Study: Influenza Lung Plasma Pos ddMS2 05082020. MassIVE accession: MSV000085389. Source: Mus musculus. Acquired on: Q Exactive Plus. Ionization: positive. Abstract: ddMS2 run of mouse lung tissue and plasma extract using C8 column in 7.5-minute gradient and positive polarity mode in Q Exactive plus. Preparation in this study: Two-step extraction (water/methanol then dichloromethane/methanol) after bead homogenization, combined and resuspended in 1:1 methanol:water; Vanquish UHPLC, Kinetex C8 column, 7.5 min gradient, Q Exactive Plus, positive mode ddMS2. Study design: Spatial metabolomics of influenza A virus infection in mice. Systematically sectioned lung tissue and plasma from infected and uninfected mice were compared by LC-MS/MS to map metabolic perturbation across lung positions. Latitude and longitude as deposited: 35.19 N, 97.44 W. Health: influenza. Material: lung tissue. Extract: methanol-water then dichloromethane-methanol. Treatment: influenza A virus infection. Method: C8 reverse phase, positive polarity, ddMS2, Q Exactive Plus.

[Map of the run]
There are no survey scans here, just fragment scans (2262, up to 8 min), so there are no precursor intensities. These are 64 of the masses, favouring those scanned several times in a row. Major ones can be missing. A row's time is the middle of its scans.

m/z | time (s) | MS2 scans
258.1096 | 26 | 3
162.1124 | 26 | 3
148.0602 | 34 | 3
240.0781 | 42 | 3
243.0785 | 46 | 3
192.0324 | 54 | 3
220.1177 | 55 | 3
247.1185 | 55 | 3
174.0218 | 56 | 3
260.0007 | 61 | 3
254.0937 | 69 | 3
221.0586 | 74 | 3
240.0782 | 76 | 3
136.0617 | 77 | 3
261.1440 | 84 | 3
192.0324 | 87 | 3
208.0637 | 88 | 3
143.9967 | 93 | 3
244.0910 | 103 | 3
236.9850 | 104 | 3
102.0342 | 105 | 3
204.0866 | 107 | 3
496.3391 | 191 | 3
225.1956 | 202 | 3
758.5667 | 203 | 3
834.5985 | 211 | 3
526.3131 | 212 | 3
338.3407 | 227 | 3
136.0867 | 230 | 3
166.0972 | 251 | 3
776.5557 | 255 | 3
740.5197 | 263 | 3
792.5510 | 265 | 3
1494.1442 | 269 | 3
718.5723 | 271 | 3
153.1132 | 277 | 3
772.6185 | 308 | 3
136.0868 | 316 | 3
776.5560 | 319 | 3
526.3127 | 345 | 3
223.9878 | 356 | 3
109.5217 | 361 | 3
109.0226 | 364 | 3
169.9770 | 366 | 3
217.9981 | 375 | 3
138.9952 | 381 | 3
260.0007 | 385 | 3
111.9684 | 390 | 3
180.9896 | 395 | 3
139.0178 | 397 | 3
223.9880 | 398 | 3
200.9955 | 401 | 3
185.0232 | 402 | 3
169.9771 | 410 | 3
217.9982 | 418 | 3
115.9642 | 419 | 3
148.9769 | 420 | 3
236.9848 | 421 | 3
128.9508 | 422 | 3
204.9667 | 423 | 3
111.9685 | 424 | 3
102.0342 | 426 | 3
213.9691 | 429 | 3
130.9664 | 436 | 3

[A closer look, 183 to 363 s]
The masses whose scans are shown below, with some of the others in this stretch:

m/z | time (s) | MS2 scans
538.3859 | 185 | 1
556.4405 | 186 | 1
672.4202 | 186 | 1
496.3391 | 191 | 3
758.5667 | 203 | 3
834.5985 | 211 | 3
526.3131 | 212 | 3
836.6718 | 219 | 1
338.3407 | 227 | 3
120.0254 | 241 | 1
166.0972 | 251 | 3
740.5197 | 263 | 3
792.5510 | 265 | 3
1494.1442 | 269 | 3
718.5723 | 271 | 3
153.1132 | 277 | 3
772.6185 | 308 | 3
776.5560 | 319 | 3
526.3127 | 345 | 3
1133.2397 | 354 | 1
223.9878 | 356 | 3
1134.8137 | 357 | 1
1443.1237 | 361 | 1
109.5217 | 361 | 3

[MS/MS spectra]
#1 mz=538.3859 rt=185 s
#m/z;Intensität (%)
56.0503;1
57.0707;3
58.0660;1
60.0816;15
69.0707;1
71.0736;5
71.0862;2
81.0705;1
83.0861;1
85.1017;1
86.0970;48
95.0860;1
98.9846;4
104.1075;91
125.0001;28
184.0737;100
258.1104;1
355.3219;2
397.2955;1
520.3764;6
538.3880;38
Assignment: Level 3: LPC 19:0 | C27H56NO7P | [M+H]+.
Assigned peaks:
60.0816 C3H10N+
86.0970 C5H12N+
104.1075 C5H14NO+
125.0001 C2H6O4P+
184.0737 C5H15NO4P+
520.3764 C27H55NO6P+
538.3880 C27H57NO7P+ precursor

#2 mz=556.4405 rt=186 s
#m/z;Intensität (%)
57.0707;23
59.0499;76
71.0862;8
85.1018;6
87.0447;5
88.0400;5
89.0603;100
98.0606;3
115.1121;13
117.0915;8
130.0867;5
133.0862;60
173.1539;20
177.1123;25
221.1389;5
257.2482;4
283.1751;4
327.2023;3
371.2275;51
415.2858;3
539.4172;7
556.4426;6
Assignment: Composition C28H62NO9+; not identified further.
Assigned peaks:
57.0707 C4H9+
59.0499 C3H7O+
71.0862 C5H11+
85.1018 C6H13+
87.0447 C4H7O2+
89.0603 C4H9O2+
115.1121 C7H15O+
117.0915 C6H13O2+
133.0862 C6H13O3+
173.1539 C10H21O2+
177.1123 C8H17O4+
221.1389 C10H21O5+
283.1751 C12H27O7+
371.2275 C16H35O9+
539.4172 C28H59O9+
556.4426 C28H62NO9+ precursor

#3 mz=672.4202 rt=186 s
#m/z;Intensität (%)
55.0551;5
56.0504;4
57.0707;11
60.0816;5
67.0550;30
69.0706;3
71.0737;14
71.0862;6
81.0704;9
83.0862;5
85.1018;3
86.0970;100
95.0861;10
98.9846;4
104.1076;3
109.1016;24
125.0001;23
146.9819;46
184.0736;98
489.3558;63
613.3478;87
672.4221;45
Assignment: Composition C33H64NNaO9P+; not identified further. Class: Glycerophospholipids.
Assigned peaks:
55.0551 C4H7+
57.0707 C4H9+
60.0816 C3H10N+
67.0550 C5H7+
71.0862 C5H11+
81.0704 C6H9+
83.0862 C6H11+
86.0970 C5H12N+
95.0861 C7H11+
109.1016 C8H13+
146.9819 C2H5NaO4P+
489.3558 C28H50NaO5+
613.3478 C30H55NaO9P+
672.4221 C33H64NNaO9P+ precursor

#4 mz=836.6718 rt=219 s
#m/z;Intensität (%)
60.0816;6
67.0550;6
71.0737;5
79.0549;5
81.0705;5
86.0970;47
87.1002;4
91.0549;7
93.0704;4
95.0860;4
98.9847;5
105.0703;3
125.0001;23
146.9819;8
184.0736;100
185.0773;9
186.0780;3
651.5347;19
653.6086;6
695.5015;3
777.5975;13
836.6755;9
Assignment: Small ions: 91.0549 C7H7+, 86.0970 C5H12N+, 79.0549 C6H7+, 67.0550 C5H7+, 60.0816 C3H10N+.

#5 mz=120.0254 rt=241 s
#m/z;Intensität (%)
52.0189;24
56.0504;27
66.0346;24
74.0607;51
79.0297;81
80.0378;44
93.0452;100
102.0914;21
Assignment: Unassigned.

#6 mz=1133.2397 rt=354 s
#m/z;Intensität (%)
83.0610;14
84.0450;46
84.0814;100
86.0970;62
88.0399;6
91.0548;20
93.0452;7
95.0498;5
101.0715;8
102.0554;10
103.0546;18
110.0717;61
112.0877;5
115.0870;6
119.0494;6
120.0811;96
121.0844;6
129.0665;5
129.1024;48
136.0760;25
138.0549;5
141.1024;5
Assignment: Small ions: 120.0811 C8H10N+, 115.0870 C5H11N2O+, 110.0717 C5H8N3+, 103.0546 C8H7+, 102.0554 C4H8NO2+, 101.0715 C4H9N2O+, 95.0498 C6H7O+, 93.0452 C5H5N2+, 91.0548 C7H7+, 88.0399 C3H6NO2+, 86.0970 C5H12N+, 84.0814 C5H10N+, 84.0450 C4H6NO+, 83.0610 C4H7N2+. Commonly read as 120.0811 (phenylalanine immonium), 110.0717 (histidine immonium), 91.0548 (benzyl or tropylium), though other structures fit.

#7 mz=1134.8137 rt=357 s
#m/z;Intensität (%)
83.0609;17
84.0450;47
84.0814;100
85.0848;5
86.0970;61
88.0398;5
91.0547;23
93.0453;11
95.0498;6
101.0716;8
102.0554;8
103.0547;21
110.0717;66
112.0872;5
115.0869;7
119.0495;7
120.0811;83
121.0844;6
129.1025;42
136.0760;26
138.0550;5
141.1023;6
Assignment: Small ions: 120.0811 C8H10N+, 115.0869 C5H11N2O+, 110.0717 C5H8N3+, 103.0547 C8H7+, 102.0554 C4H8NO2+, 101.0716 C4H9N2O+, 95.0498 C6H7O+, 93.0453 C5H5N2+, 91.0547 C7H7+, 86.0970 C5H12N+, 84.0814 C5H10N+, 84.0450 C4H6NO+, 83.0609 C4H7N2+. Commonly read as 120.0811 (phenylalanine immonium), 110.0717 (histidine immonium), 91.0547 (benzyl or tropylium), though other structures fit.

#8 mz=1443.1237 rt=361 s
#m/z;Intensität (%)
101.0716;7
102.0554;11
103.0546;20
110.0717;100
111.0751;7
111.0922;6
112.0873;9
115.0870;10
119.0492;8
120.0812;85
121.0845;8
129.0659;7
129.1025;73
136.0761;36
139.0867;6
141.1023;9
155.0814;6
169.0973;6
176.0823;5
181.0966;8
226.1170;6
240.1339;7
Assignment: Small ions: 129.0659 C5H9N2O2+, 120.0812 C8H10N+, 115.0870 C5H11N2O+, 112.0873 C5H10N3+, 111.0922 C6H11N2+, 110.0717 C5H8N3+, 103.0546 C8H7+, 102.0554 C4H8NO2+, 101.0716 C4H9N2O+. Commonly read as 120.0812 (phenylalanine immonium), 110.0717 (histidine immonium), though other structures fit.

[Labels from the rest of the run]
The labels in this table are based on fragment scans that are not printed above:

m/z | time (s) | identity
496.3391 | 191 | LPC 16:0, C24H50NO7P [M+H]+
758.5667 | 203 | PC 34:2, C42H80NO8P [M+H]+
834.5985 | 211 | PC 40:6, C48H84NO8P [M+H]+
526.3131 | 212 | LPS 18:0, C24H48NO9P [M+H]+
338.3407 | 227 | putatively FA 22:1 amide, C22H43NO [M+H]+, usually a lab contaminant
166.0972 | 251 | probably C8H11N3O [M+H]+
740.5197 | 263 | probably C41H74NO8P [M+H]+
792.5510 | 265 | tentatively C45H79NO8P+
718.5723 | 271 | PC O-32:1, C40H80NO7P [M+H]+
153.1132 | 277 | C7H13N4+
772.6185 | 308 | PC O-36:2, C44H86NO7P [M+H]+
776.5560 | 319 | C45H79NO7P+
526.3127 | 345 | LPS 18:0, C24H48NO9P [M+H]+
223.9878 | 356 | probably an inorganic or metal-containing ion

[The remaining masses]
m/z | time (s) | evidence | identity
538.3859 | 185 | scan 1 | LPC 19:0, C27H56NO7P [M+H]+
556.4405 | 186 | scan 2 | C28H62NO9+, in a PEG-type series, so probably a contaminant
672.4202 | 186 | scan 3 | C33H64NNaO9P+
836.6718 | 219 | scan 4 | unassigned
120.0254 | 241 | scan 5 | unassigned
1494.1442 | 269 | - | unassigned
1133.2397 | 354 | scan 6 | unassigned
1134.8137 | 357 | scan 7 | unassigned
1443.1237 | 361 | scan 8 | unassigned
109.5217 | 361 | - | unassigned